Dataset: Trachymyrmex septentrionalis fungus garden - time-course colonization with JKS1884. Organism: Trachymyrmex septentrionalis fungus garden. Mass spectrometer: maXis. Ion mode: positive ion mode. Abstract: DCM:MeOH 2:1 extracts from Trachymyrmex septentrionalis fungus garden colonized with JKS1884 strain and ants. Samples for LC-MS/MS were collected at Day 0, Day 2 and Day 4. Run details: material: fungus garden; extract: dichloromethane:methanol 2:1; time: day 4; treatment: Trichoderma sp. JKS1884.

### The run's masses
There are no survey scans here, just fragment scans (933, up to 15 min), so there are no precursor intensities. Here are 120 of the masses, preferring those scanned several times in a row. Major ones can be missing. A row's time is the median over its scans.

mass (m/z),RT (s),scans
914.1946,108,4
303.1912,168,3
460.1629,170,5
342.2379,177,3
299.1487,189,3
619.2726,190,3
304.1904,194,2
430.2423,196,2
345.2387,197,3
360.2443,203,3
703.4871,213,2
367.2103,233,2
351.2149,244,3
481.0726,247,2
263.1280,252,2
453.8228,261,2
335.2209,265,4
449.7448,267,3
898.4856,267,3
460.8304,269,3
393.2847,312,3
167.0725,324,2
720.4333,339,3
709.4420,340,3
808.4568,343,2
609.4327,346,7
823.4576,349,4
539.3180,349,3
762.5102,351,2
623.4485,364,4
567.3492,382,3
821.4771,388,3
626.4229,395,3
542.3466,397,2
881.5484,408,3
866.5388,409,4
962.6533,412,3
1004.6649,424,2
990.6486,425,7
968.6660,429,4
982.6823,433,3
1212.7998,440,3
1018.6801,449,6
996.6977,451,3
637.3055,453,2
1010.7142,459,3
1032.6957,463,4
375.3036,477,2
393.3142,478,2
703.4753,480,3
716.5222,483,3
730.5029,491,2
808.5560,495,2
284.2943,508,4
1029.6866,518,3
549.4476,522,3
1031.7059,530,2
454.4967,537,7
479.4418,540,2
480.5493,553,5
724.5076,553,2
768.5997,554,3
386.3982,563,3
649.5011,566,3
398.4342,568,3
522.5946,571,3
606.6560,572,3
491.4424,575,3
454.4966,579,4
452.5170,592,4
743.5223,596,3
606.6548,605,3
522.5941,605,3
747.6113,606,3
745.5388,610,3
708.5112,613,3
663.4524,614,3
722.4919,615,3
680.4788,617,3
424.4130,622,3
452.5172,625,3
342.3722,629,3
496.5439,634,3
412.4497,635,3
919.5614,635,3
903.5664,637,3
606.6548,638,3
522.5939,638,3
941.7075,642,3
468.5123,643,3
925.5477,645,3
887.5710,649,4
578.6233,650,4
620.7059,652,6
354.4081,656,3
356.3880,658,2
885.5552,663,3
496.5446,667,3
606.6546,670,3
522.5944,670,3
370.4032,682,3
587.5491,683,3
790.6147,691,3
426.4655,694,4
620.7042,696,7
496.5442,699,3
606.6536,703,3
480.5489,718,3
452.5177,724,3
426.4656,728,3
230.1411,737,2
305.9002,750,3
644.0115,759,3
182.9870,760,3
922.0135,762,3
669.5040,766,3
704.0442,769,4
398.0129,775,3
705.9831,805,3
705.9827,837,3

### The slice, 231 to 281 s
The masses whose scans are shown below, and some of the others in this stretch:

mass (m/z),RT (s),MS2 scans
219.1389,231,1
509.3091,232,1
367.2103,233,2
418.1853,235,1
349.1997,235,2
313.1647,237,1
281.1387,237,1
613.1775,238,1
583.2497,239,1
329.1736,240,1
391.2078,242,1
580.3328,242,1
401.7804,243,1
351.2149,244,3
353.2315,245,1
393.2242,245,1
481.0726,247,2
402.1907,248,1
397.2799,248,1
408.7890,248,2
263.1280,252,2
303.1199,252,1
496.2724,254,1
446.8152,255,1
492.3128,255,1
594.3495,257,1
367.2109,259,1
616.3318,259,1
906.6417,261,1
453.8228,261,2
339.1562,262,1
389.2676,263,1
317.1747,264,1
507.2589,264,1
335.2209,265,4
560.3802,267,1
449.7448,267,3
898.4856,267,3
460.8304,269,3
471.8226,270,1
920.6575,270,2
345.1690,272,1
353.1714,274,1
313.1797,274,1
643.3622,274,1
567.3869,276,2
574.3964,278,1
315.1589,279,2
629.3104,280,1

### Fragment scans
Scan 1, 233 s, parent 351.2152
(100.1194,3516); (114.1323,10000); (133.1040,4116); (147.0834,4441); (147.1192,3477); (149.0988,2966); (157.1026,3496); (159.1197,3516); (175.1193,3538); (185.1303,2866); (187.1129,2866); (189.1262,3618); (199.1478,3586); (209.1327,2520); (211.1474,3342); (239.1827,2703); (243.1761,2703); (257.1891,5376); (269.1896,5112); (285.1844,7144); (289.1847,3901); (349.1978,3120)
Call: Likely formula C20H30O5 ([M+H]+, ion C20H31O5+). Some main peaks are unassigned, so the spectrum may be mixed.

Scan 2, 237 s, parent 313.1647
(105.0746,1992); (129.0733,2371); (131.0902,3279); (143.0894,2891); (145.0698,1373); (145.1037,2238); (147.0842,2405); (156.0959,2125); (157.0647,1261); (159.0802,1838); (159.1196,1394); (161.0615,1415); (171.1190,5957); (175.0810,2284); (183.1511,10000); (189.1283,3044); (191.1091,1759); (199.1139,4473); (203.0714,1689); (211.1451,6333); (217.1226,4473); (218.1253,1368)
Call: Likely formula C16H24O6 ([M+H]+, ion C16H25O6+). Some main peaks are unassigned, so the spectrum may be mixed.

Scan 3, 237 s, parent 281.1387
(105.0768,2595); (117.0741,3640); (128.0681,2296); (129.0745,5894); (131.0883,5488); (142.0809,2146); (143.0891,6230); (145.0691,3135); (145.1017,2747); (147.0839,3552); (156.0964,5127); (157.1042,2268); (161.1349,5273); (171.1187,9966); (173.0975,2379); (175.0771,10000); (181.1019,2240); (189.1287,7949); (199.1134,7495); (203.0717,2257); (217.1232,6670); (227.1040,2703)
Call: Neutral losses: CH2O2 + H2O to 217.1232. Small ions: 171.1187 C13H15+, 145.1017 C11H13+. Formula candidates: C15H21O5+ 0.35. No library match.

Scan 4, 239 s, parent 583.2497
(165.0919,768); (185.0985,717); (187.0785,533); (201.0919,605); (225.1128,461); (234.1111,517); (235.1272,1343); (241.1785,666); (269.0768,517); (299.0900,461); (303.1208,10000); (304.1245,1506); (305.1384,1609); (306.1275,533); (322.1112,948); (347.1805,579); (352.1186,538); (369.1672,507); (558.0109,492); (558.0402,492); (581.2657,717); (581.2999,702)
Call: Tentative composition C30H40NaO10+.
Peaks:
- 369.1672 C20H26NaO5+
- 347.1805 C27H23+
- 303.1208 C15H20NaO5+
- 299.0900 C15H16NaO5+
- 241.1785 C12H26NaO3+
- 225.1128 C12H17O4+
- 201.0919 C13H13O2+
- 165.0919 C10H13O2+

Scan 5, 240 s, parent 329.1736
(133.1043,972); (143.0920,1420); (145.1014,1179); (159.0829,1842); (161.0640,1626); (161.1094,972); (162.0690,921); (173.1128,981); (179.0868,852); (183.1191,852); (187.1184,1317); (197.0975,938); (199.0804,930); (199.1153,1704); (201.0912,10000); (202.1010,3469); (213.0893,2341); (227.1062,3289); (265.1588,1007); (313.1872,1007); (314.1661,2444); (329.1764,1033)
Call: Likely formula C20H24O4 ([M+H]+, ion C20H25O4+).

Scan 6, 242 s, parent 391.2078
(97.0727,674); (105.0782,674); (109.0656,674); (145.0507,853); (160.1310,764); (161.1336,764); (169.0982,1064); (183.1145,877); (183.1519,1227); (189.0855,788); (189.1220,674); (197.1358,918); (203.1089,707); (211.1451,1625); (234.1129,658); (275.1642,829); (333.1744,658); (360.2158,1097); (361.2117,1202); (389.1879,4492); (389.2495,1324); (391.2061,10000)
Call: Neutral losses: C6H12O6 to 211.1451. Small ions: 161.1336 C12H17+. Formula: undetermined. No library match.

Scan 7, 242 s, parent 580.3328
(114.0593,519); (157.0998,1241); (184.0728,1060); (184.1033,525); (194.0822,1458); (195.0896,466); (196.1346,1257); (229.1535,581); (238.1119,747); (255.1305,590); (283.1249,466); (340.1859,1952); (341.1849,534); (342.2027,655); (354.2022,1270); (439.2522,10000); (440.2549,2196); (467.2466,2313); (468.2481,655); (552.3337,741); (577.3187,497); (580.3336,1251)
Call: Likely formula C28H45N5O8 ([M+H]+, ion C28H46N5O8+).
Peaks:
- 580.3336 C28H46N5O8+ (precursor)
- 467.2466 C26H33N3O5+•
- 342.2027 C16H28N3O5+
- 341.1849 C15H25N4O5+
- 255.1305 C7H19N4O6+
- 196.1346 C11H18NO2+
- 195.0896 C8H11N4O2+
- 194.0822 C10H12NO3+

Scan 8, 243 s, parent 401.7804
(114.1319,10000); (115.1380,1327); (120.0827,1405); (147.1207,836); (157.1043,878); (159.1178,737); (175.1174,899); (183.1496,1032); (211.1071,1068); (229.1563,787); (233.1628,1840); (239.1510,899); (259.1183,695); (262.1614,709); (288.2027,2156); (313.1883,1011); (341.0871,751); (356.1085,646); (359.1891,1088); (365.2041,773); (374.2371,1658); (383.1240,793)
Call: Small ions: 159.1178 C12H15+. Formula: undetermined. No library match.

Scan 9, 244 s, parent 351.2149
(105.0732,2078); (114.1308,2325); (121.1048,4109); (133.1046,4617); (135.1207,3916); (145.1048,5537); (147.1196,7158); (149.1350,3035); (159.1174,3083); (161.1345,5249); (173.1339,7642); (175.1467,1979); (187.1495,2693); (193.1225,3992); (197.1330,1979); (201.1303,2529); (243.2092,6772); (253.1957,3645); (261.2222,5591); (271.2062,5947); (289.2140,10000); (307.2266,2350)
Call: The ion is C20H31O5+. This scan alone may not settle the call.

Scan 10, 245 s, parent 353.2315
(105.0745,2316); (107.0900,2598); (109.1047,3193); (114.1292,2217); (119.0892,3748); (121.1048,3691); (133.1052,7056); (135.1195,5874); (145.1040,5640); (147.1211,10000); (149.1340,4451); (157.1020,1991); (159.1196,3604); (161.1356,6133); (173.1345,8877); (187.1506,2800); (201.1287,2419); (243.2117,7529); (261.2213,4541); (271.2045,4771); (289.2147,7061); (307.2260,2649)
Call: Tentative composition C20H33O5+. This scan alone may not settle the call. Some main peaks are unassigned, so the spectrum may be mixed.

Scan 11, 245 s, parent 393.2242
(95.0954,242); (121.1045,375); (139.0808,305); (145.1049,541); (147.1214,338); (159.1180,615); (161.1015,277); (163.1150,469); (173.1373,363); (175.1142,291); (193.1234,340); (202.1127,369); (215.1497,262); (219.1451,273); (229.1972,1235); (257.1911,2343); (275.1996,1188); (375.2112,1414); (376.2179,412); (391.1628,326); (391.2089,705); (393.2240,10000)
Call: Tentative composition C20H34NaO6+. This scan alone may not settle the call.

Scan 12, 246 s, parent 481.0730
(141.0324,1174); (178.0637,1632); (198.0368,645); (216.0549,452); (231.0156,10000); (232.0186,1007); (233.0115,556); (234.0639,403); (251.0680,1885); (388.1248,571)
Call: Likely formula C20H20N2O8S2 ([M+H]+, ion C20H21N2O8S2+).
Peaks:
- 178.0637 C10H10O3+•
Chance of each structure for C20H20N2O8S2 [M+H]+:
- Gliovirin, COc1ccc(C2SSC34CC56OC5C=CC(O)C6ON3C(=O)C2NC4=O)c(O)c1OC 18%
- COc1ccc(C2SC3NC(=O)C4(CC56OC5C=CC(O)C6ON4C3=O)S2)c(O)c1OC 6%
- something else 76%

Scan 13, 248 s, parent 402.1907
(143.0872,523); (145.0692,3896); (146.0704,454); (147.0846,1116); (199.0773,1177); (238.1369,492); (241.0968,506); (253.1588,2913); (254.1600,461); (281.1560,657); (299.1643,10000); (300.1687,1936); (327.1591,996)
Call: Tentative composition C22H28NO6+.
Peaks:
- 327.1591 C20H23O4+ (loss of C2H5NO2)
- 299.1643 C19H23O3+
- 281.1560 C19H21O2+
- 253.1588 C18H21O+
- 199.0773 C13H11O2+
- 143.0872 C11H11+

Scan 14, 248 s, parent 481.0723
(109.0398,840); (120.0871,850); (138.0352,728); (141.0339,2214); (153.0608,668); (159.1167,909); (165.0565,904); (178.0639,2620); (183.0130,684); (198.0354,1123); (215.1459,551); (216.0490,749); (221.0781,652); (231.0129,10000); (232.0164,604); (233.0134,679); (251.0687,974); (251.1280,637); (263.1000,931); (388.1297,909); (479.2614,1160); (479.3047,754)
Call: Likely formula C20H20N2O8S2 ([M+H]+, ion C20H21N2O8S2+). This scan alone may not settle the call.
Peaks:
- 233.0134 C8H9O6S+
- 216.0490 C12H10NOS+
- 183.0130 C8H7O3S+
- 178.0639 C10H10O3+•
- 165.0565 C9H9O3+
- 159.1167 C12H15+
- 109.0398 C5H5N2O+
Chance of each structure for C20H20N2O8S2 [M+H]+:
- Gliovirin, COc1ccc(C2SSC34CC56OC5C=CC(O)C6ON3C(=O)C2NC4=O)c(O)c1OC 13%
- COc1ccc(C2SC3NC(=O)C4(CC56OC5C=CC(O)C6ON4C3=O)S2)c(O)c1OC 4%
- something else 83%

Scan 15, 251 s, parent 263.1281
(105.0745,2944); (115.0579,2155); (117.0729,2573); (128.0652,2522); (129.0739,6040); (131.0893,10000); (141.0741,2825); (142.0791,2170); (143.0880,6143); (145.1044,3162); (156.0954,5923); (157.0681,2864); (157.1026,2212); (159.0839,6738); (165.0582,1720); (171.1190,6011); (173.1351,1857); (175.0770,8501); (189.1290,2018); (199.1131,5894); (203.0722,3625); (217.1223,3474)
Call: Tentative composition C15H19O4+. This ion alone may not settle the call. Some main peaks are unassigned, so the spectrum may be mixed.

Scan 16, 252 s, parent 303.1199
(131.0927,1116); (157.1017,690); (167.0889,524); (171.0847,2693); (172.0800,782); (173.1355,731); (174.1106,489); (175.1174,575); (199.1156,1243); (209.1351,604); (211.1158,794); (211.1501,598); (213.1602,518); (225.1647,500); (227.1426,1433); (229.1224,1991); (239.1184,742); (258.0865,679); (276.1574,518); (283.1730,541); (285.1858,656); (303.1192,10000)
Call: Neutral losses: C2H2O3 to 229.1224. Small ions: 157.1017 C12H13+. Formula: undetermined. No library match.

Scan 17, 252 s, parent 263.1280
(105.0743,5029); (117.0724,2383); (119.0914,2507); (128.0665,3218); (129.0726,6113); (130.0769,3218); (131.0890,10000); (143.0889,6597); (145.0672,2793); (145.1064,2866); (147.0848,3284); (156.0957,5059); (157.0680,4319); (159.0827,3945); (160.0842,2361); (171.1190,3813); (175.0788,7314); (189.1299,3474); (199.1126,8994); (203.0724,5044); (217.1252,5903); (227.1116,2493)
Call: Neutral losses: CH2O2 to 217.1252, CH2O2 + H2O to 199.1126, C2H2O3 to 189.1299, C6H10O4 to 117.0724. Formula: undetermined. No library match.

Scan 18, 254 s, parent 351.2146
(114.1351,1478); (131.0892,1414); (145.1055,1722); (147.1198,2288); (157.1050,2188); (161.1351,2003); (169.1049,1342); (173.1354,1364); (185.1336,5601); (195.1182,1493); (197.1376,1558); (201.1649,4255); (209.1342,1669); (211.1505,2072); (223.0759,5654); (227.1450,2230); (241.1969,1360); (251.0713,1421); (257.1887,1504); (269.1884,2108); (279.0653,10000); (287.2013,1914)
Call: Tentative composition C20H31O5+. Some main peaks are unassigned, so the spectrum may be mixed.

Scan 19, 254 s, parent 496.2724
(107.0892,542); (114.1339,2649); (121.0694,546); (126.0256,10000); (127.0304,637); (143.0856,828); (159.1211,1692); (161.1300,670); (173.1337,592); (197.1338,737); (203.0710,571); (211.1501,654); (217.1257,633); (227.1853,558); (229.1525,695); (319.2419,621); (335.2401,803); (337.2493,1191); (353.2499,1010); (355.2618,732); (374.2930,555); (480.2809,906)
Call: The ion is C26H42NO6S+. Some main peaks are unassigned, so the spectrum may be mixed.

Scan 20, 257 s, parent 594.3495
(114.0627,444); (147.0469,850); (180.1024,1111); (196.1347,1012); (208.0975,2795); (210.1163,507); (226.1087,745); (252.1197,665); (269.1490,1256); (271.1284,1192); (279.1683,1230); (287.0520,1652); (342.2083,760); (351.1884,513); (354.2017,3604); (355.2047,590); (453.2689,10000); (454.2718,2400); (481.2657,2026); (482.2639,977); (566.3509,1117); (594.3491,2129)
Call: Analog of Destruxin E2 (CC(C)C1NC(=O)C2CCCN2C(=O)C(CC2CO2)OC(=O)CCNC(=O)C(C)N(C)C(=O)C(C(C)C)N(C)C1=O); mass difference +14.0157, +CH2. 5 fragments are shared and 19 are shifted. Formula C29H47N5O8, [M+H]+. Most simply one more CH2 (methylated form or homolog), position undetermined. Treat the relationship as a lead only.
Peaks:
- 594.3491 C29H48N5O8+ (precursor)
- 482.2639 C22H36N5O7+
- 481.2657 C23H37N4O7+
- 351.1884 C13H27N4O7+
- 279.1683 C10H23N4O5+
- 252.1197 C8H18N3O6+
- 208.0975 C11H14NO3+
- 196.1347 C11H18NO2+
- 180.1024 C10H14NO2+

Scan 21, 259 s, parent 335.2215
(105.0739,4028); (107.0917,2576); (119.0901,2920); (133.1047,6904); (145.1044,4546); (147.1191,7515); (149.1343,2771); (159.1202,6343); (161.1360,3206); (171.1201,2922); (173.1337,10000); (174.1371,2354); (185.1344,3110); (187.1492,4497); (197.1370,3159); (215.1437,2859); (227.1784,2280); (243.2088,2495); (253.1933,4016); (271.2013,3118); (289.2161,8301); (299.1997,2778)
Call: The ion is C20H31O4+. This scan alone may not settle the call. Some main peaks are unassigned, so the spectrum may be mixed.

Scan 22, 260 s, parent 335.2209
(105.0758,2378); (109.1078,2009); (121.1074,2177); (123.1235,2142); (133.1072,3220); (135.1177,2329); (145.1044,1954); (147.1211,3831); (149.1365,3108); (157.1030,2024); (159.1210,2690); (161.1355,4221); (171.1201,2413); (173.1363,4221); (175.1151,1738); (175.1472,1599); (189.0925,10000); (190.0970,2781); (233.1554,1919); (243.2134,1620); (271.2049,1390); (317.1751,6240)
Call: The ion is C20H31O4+. This scan alone may not settle the call. Some main peaks are unassigned, so the spectrum may be mixed.

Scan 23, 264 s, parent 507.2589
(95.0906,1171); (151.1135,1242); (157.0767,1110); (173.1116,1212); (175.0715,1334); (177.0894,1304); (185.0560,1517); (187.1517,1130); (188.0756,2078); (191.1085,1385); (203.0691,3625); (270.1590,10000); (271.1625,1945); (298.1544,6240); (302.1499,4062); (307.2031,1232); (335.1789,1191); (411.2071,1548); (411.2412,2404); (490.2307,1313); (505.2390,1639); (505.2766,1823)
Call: Small ions: 157.0767 C10H9N2+, 151.1135 C10H15O+. Formula candidates: C20H39N6O7S+ 0.15. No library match.

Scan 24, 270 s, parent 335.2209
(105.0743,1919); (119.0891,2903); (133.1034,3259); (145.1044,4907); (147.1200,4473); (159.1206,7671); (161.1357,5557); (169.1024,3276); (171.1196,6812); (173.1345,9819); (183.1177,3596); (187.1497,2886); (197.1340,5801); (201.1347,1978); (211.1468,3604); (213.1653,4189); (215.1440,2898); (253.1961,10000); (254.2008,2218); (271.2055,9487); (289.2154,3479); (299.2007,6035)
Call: The ion is C20H31O4+. This ion alone may not settle the call.

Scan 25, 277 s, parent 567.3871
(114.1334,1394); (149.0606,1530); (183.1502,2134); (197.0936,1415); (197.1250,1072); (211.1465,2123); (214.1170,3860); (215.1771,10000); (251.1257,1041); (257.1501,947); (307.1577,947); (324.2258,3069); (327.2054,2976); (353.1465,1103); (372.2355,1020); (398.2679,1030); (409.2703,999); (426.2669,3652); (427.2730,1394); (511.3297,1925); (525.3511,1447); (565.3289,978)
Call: Neutral losses: C4H8 to 511.3297. Formula: undetermined. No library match.

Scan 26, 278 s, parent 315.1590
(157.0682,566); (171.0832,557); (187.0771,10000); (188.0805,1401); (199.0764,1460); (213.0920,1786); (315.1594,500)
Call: Tentatively CC(=O)c1ccc2c(c1)C(=O)CC1C(C)(C(=O)O)CCCC21C (C19H22O4, [M+H]+).
Peaks:
- 315.1594 C19H23O4+ (precursor)
- 213.0920 C14H13O2+
- 199.0764 C13H11O2+
- 187.0771 C12H11O2+
Chance of each structure for C19H22O4 [M+H]+:
- CC(=O)c1ccc2c(c1)C(=O)CC1C(C)(C(=O)O)CCCC21C 60%
- something else 40%

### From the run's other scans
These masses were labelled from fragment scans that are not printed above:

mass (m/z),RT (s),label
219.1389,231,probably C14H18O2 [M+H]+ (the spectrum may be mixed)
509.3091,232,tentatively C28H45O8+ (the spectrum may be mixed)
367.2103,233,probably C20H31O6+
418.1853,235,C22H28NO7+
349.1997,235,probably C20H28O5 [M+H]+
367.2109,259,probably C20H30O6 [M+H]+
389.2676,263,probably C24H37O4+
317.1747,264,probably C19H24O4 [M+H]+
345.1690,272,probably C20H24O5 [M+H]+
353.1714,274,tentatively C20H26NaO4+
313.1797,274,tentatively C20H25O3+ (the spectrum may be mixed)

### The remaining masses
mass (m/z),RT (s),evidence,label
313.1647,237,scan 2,probably C16H24O6 [M+H]+ (the spectrum may be mixed)
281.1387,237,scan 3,unknown
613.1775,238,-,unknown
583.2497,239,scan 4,tentatively C30H40NaO10+
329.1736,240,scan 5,probably C20H24O4 [M+H]+
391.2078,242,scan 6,unknown
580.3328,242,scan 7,probably C28H45N5O8 [M+H]+
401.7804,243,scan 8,unknown
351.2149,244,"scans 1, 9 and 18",probably C20H30O5 [M+H]+ (the spectrum may be mixed)
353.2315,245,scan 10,tentatively C20H33O5+ (the spectrum may be mixed)
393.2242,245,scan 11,tentatively C20H34NaO6+
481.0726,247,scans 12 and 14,probably C20H20N2O8S2 [M+H]+
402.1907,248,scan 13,tentatively C22H28NO6+
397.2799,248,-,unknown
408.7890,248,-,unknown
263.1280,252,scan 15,tentatively C15H19O4+ (the spectrum may be mixed)
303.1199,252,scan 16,unknown
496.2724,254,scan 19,probably C26H42NO6S+ (the spectrum may be mixed)
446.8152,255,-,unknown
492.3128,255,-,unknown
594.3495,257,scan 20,probably C29H47N5O8 [M+H]+
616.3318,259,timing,probably [M+Na]+ of the molecule that gives 594.3495 (C29H47N5O8)
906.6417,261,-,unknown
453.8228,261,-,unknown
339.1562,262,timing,probably [M+Na]+ of the molecule that gives 317.1747 (C19H24O4)
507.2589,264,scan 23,unknown
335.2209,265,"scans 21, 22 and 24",probably C20H31O4+ (the spectrum may be mixed)
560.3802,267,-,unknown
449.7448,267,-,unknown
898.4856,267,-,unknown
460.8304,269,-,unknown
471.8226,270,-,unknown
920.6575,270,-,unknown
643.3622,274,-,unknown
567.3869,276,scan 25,unknown
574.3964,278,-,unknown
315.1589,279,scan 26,"tentatively CC(=O)c1ccc2c(c1)C(=O)CC1C(C)(C(=O)O)CCCC21C, C19H22O4 [M+H]+"
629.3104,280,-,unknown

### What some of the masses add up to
- At 257 s, 2 masses probably come from one molecule, C29H47N5O8: 594.3495 [M+H]+ and 616.3318 [M+Na]+.
- At 264 s, 2 masses probably come from one molecule, C19H24O4: 317.1747 [M+H]+ and 339.1562 [M+Na]+.